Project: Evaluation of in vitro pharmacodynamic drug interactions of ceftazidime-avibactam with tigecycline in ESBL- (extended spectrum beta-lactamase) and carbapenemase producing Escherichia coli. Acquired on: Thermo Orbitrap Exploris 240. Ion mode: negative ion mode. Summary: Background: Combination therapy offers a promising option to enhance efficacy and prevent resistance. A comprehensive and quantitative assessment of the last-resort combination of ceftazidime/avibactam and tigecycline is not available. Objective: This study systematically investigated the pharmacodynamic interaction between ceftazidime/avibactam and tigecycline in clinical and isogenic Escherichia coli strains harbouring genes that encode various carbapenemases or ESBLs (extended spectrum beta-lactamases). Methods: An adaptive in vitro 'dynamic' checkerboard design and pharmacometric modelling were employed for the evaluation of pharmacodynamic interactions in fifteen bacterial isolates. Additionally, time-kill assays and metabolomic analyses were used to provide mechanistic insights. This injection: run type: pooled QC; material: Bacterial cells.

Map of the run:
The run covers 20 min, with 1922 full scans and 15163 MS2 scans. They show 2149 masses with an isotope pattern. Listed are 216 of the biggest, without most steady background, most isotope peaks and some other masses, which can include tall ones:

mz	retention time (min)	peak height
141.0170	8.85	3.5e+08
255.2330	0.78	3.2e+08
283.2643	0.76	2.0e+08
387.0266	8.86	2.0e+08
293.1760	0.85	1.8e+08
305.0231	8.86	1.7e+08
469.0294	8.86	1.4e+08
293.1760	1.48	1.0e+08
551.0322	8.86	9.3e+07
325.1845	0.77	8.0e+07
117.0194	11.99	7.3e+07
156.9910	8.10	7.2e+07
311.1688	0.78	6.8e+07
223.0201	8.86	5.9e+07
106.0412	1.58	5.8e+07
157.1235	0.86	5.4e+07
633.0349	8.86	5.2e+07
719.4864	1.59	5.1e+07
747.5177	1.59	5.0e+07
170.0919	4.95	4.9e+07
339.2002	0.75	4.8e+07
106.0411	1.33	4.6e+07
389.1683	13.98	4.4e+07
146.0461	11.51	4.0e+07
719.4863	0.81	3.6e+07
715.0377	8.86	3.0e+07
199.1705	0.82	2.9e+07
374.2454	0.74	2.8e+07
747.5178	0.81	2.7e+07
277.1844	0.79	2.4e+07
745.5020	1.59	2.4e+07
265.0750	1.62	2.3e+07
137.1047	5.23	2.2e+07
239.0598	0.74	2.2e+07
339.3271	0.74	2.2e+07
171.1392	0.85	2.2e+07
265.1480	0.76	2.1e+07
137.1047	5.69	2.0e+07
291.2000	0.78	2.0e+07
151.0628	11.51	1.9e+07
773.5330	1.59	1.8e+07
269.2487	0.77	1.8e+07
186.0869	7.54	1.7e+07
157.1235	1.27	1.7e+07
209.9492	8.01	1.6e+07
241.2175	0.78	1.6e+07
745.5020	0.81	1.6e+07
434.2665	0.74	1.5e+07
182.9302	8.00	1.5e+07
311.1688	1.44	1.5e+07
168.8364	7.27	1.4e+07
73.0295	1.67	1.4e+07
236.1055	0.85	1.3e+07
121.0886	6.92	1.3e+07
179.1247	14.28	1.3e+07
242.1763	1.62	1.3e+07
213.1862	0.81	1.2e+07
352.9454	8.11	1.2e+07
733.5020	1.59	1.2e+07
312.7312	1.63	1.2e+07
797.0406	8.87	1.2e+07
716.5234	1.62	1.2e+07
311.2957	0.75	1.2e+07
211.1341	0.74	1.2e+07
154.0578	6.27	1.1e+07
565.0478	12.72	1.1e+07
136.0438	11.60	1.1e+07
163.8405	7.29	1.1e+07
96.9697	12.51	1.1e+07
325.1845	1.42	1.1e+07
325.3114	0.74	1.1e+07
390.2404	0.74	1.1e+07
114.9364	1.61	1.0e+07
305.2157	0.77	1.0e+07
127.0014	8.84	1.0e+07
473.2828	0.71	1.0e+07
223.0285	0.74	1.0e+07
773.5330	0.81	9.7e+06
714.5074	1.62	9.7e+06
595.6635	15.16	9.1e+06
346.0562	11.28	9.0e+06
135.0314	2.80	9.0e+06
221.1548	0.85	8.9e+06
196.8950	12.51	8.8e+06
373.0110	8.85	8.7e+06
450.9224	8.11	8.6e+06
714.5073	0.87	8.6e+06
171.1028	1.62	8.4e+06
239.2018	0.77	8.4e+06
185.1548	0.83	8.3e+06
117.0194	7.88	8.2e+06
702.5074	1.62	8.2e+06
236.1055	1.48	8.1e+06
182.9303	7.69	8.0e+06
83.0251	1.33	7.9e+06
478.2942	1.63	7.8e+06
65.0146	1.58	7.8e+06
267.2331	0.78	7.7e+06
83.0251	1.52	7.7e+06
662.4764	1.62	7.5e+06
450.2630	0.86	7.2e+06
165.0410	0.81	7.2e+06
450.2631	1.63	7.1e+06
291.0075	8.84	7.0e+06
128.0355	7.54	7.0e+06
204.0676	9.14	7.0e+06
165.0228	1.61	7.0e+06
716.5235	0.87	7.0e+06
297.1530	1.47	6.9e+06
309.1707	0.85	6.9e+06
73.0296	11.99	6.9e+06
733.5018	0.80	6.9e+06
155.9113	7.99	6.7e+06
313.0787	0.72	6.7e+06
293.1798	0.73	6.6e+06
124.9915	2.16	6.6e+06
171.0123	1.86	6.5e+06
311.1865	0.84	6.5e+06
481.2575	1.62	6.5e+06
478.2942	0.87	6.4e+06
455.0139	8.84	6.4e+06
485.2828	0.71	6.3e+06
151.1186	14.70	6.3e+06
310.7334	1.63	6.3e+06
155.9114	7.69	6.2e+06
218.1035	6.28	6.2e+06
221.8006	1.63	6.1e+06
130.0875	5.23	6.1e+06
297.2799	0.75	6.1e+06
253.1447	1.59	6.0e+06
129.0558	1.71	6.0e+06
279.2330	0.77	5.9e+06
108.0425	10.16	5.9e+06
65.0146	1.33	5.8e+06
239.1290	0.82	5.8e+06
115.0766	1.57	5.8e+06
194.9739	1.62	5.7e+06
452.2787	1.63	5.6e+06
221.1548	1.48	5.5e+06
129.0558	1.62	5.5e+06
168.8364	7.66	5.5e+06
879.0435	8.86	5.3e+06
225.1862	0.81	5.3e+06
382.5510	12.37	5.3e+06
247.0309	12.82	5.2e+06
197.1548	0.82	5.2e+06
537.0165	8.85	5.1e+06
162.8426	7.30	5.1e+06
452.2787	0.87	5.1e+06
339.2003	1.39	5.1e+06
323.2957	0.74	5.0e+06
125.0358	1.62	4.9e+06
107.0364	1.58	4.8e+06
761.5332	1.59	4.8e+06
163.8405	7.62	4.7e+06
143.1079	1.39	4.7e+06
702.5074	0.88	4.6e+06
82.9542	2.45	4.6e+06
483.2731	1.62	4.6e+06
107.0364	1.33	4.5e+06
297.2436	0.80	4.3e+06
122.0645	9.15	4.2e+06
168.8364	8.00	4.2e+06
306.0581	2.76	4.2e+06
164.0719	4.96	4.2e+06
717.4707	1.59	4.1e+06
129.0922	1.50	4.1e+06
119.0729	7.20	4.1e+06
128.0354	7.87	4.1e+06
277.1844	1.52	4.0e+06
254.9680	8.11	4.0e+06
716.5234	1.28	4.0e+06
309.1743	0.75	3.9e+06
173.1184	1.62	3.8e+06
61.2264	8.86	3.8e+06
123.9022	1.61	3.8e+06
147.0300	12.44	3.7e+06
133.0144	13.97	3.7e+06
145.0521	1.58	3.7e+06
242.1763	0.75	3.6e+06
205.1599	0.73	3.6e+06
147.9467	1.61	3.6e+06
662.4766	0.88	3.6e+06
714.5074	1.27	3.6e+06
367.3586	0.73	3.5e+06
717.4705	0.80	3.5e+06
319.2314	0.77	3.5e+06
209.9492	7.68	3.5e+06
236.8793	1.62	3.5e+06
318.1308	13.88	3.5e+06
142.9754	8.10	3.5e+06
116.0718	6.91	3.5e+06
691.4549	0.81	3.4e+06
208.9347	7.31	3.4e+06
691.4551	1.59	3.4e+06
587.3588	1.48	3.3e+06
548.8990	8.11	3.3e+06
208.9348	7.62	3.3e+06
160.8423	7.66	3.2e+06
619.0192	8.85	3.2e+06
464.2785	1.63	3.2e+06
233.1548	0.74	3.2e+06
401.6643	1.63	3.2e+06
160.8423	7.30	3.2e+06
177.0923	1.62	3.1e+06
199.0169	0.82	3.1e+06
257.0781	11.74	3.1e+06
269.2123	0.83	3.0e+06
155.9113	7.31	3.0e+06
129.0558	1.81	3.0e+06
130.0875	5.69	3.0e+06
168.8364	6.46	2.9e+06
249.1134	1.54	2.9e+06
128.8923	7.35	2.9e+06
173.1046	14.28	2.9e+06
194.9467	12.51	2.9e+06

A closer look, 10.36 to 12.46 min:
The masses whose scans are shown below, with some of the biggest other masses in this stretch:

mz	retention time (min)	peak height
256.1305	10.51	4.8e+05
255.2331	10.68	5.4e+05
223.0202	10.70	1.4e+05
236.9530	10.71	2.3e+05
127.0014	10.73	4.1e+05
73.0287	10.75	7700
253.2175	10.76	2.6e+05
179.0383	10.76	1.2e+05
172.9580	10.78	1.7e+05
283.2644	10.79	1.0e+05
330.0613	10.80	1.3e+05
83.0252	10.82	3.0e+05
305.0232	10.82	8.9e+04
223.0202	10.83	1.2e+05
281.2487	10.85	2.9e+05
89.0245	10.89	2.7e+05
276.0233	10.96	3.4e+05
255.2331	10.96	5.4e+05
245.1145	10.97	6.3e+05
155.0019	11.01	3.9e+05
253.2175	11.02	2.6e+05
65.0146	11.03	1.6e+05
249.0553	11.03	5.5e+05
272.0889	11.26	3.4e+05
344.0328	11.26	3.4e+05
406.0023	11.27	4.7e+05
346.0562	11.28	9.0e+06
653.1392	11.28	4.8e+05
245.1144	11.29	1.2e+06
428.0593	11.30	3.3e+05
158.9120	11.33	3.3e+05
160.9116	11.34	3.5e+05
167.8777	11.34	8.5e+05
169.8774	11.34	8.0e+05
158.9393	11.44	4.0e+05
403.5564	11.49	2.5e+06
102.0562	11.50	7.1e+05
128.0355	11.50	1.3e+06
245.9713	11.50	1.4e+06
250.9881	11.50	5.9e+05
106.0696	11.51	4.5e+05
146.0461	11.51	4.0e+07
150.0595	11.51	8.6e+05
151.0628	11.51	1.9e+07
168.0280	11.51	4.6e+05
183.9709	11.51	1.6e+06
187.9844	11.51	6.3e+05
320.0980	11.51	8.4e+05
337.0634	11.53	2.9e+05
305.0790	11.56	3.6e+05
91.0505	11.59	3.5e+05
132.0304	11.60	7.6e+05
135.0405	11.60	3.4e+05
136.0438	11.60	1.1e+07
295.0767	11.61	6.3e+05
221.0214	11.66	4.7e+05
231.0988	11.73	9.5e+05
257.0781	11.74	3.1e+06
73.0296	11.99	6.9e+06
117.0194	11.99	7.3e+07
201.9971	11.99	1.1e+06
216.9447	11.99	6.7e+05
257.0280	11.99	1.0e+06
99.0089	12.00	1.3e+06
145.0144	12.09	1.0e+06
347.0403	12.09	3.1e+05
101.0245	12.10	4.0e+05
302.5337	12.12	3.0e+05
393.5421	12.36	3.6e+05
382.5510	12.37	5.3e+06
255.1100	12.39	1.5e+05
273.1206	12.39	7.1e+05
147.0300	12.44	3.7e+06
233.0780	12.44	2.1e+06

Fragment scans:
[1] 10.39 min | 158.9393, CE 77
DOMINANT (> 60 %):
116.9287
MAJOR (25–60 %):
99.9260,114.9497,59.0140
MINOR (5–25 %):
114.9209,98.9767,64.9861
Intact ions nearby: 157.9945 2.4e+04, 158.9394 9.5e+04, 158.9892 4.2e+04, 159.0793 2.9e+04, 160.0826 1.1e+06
Likely inorganic or metal-containing ion. The spectrum may be mixed.

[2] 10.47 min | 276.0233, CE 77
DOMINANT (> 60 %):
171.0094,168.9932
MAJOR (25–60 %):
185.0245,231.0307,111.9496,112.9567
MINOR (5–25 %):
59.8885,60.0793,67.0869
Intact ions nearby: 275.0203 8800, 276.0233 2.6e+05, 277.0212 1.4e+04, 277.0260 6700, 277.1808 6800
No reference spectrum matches. Formula candidates: C14H8ClFNO2-, score 0.14.

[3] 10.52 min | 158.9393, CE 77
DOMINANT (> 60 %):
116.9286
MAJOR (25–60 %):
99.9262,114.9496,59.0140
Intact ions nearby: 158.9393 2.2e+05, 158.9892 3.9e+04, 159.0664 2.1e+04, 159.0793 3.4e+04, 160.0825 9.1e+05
Likely inorganic or metal-containing ion.

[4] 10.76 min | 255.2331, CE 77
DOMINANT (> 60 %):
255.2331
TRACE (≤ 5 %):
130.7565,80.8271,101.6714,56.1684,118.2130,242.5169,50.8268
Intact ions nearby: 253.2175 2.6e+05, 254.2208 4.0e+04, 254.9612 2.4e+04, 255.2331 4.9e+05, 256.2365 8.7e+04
The ion is C16H31O2-. A better scan would help confirm this.

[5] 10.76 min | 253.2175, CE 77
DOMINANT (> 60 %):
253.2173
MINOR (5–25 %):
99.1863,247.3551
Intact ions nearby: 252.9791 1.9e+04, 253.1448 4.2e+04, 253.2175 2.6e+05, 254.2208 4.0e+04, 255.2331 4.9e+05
The ion is C16H29O2-. A better scan would help confirm this.

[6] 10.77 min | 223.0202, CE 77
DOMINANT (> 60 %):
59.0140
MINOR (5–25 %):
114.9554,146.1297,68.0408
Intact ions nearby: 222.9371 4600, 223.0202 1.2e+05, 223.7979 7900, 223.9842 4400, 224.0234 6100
Probably not a sample metabolite as such: salt cluster ion, C6H9O6Na2-. A better scan would help confirm this.

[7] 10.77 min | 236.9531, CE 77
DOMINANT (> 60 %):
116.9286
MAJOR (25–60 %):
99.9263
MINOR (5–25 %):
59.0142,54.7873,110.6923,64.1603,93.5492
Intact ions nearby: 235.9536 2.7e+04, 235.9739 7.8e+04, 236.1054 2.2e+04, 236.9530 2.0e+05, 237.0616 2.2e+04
Likely inorganic or metal-containing ion. A better scan would help confirm this.

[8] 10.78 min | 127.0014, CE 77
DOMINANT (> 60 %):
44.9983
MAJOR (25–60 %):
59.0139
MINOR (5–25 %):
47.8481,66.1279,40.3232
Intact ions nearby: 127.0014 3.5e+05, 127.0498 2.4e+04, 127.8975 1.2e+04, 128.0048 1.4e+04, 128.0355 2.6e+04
Probably not a sample metabolite as such: salt cluster ion, C3H4O4Na-.

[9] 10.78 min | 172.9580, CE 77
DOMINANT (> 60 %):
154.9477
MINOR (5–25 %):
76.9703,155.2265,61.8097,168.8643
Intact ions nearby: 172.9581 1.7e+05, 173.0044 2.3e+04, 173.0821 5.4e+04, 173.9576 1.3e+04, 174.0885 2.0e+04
Likely inorganic or metal-containing ion. A better scan would help confirm this.

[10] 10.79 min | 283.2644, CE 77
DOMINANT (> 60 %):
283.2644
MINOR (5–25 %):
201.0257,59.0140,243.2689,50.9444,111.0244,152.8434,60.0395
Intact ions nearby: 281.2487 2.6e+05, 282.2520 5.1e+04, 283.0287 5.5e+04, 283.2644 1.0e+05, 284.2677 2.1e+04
C18H35O2-; most likely C18H36O2 as [M-H]-. No structure assigned.

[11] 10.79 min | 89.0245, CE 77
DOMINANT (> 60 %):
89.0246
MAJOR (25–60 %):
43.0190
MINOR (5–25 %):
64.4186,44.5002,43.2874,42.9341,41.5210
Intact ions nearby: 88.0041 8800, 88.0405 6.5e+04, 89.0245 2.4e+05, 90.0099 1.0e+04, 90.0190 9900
The ion is C3H5O3-. A better scan would help confirm this.

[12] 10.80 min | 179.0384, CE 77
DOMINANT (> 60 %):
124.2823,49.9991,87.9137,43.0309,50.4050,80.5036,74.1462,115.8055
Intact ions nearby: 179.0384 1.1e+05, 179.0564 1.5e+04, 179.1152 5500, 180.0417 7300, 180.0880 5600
Ion formula probably C6H11O4S-. This ion alone may not settle the call. Some main peaks are unassigned, so the spectrum may be mixed.

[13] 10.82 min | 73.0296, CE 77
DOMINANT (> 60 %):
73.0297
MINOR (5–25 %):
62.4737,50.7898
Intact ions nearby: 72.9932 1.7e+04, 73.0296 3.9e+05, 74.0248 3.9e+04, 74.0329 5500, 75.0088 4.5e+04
The ion is C3H5O2-. A better scan would help confirm this.

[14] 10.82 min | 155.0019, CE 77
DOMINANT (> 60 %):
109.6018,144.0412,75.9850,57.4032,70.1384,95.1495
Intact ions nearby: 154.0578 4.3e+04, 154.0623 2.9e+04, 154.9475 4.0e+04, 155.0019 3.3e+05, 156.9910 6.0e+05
Ion formula probably C3H7O5S-. A better scan would help confirm this. Some main peaks are unassigned, so the spectrum may be mixed.

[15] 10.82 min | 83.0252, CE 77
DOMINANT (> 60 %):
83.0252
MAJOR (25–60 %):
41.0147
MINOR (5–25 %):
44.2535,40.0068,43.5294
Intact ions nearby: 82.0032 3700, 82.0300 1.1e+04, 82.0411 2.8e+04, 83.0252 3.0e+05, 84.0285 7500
C3H3N2O-; most likely C3H4N2O as [M-H]-. No structure assigned.
Candidates for C3H4N2O [M-H]-, with the chance of each:
- N-cyanoacetamide, CC(=O)NC#N: 0.45
- none of these: 0.55

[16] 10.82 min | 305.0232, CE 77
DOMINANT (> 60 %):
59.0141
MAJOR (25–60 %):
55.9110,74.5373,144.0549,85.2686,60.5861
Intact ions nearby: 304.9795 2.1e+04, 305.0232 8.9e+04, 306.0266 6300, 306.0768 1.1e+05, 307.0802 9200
Probably not a sample metabolite as such: salt cluster ion, C8H12O8Na3-. A better scan would help confirm this.

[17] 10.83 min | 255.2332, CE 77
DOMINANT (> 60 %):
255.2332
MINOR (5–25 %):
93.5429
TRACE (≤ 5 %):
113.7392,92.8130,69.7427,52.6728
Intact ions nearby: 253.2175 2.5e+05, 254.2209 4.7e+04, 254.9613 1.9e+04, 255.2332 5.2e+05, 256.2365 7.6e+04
The ion is C16H31O2-. A better scan would help confirm this.

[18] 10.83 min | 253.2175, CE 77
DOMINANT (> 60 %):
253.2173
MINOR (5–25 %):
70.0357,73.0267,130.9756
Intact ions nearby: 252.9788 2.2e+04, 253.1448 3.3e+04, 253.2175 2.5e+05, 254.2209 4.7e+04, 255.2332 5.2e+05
Ion formula probably C16H29O2-.

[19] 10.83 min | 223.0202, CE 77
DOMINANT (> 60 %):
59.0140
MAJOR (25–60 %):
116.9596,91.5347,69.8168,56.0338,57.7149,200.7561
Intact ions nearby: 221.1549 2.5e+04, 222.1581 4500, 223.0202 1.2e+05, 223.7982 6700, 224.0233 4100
Probably not a sample metabolite as such: salt cluster ion, C6H9O6Na2-. A better scan would help confirm this.

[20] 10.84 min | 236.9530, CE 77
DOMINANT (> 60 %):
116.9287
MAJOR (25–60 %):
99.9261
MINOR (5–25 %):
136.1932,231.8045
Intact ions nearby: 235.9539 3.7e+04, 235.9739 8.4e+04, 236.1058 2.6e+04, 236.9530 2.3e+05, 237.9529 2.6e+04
Likely inorganic or metal-containing ion. A better scan would help confirm this.

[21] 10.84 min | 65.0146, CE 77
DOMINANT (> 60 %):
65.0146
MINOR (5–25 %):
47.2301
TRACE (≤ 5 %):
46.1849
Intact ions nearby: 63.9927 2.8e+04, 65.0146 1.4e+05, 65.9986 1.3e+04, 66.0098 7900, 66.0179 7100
The ion is C3HN2-. A better scan would help confirm this.

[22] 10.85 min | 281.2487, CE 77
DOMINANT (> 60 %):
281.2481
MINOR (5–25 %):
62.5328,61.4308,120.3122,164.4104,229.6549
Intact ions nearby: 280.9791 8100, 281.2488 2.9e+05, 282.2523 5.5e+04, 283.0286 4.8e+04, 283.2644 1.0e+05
The ion is C18H33O2-. A better scan would help confirm this.

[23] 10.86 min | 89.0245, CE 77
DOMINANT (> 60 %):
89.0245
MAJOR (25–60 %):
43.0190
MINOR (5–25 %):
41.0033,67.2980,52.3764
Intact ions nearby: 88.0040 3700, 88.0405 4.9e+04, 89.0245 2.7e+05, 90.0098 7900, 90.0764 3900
The ion is C3H5O3-.
Peaks:
- 41.0033 C2HO-
- 43.0190 C2H3O-
- 89.0245 precursor

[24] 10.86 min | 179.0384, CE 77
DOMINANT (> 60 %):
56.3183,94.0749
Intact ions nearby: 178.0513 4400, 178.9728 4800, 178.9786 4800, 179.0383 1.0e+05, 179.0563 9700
Ion formula probably C6H11O4S-. This ion alone may not settle the call. Some main peaks are unassigned, so the spectrum may be mixed.

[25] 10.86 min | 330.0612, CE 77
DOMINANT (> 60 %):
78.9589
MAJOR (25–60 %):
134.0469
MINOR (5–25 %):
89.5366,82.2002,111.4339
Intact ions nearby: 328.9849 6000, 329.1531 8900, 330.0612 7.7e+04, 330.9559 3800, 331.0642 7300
[M-H]- of C10H14N5O6P; probably Deoxyadenosine monophosphate, Nc1ncnc2c1ncn2C1CC(O)C(COP(=O)(O)O)O1 or a near isomer.
Candidates for C10H14N5O6P [M-H]-, with the chance of each:
- Deoxyadenosine monophosphate, Nc1ncnc2c1ncn2C1CC(O)C(COP(=O)(O)O)O1: 0.22
- Nc1ncnc2c1ncn2C1CC(OP(=O)(O)O)C(CO)O1: 0.04
- none of these: 0.74
Peaks:
- 78.9589 O3P-

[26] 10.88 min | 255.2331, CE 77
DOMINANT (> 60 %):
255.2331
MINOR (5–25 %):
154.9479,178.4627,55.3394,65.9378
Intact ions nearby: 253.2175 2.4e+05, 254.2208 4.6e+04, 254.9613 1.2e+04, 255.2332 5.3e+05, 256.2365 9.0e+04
The ion is C16H31O2-. A better scan would help confirm this.

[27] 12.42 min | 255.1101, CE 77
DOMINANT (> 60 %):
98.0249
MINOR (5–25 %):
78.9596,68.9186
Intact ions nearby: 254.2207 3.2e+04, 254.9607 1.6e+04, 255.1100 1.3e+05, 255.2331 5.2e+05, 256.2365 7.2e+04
The ion is C10H15N4O4-.
Peaks:
- 98.0249 C4H4NO2-

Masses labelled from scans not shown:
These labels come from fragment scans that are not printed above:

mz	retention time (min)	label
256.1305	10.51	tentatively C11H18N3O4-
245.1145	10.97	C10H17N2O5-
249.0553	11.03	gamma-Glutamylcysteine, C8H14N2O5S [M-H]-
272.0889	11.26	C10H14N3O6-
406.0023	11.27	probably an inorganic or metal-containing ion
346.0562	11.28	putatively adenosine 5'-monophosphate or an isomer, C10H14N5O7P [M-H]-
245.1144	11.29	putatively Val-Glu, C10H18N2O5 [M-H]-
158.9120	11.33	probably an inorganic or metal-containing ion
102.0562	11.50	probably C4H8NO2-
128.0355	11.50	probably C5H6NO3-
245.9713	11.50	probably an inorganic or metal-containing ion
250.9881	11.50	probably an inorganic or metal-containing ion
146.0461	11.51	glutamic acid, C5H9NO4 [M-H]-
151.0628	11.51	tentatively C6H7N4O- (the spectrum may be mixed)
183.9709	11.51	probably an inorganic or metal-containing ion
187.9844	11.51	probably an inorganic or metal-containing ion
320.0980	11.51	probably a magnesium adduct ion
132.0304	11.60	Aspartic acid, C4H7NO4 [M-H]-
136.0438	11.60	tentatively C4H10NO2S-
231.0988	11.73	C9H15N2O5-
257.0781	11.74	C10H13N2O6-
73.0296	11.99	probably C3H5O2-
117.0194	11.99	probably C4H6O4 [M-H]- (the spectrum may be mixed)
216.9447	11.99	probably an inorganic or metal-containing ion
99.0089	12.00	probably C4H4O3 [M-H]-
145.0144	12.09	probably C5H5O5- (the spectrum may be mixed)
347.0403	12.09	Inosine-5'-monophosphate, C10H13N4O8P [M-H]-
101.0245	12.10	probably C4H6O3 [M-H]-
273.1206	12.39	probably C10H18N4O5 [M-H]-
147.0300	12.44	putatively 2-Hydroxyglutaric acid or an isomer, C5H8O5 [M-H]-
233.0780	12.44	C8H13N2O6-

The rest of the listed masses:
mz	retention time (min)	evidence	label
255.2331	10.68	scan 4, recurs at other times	probably C16H31O2- (perhaps background, or a peak's tail)
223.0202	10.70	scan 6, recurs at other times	probably a salt cluster ion (perhaps background, or a peak's tail)
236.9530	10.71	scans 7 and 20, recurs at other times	probably an inorganic or metal-containing ion (perhaps background, or a peak's tail)
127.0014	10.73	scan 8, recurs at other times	probably a salt cluster ion (perhaps background, or a peak's tail)
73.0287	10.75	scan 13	probably C3H5O2-
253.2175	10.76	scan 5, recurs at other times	probably C16H29O2- (perhaps background, or a peak's tail)
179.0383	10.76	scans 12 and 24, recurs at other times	tentatively C6H11O4S- (the spectrum may be mixed) (perhaps background, or a peak's tail)
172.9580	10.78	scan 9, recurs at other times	probably an inorganic or metal-containing ion (perhaps background, or a peak's tail)
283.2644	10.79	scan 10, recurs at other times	probably C18H36O2 [M-H]- (perhaps background, or a peak's tail)
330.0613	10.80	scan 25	likely Deoxyadenosine monophosphate or an isomer, C10H14N5O6P [M-H]-
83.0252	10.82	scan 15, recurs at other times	probably C3H4N2O [M-H]- (perhaps background, or a peak's tail)
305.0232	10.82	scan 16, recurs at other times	probably a salt cluster ion (perhaps background, or a peak's tail)
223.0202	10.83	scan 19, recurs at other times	probably a salt cluster ion (perhaps background, or a peak's tail)
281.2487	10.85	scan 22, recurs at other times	probably C18H33O2- (perhaps background, or a peak's tail)
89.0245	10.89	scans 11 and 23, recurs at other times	probably C3H5O3- (perhaps background, or a peak's tail)
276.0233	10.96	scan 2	unknown
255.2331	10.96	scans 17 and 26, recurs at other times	probably C16H31O2- (perhaps background, or a peak's tail)
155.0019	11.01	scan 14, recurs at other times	tentatively C3H7O5S- (the spectrum may be mixed) (perhaps background, or a peak's tail)
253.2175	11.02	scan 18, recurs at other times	tentatively C16H29O2- (perhaps background, or a peak's tail)
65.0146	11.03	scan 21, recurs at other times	probably C3HN2- (perhaps background, or a peak's tail)
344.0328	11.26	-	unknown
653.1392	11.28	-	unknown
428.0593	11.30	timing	probably [M-H+CH3COONa]- of the molecule that gives 346.0562 (putatively adenosine 5'-monophosphate or an isomer)
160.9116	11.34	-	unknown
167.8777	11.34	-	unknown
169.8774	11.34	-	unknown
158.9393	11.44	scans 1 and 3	probably an inorganic or metal-containing ion
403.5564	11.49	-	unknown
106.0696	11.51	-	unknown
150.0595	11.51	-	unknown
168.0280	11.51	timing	probably [M+Na-2H]- of the molecule that gives 146.0461 (glutamic acid)
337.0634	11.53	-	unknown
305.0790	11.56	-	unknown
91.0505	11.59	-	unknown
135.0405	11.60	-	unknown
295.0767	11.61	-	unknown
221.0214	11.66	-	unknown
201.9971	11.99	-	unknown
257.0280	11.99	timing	probably [2M+Na-2H]- of the molecule that gives 117.0194 (C4H6O4)
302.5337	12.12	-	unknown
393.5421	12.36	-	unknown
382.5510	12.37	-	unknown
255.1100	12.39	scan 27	C10H15N4O4-

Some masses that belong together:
- At 11.28 min, 2 masses probably come from one molecule, putatively adenosine 5'-monophosphate or an isomer (C10H14N5O7P): 346.0562 [M-H]- and 428.0593 [M-H+CH3COONa]-.
- At 11.51 min, 2 masses probably come from one molecule, glutamic acid (C5H9NO4): 146.0461 [M-H]- and 168.0280 [M+Na-2H]-.
- At 11.99 min, 2 masses probably come from one molecule, C4H6O4: 117.0194 [M-H]- and 257.0280 [2M+Na-2H]-.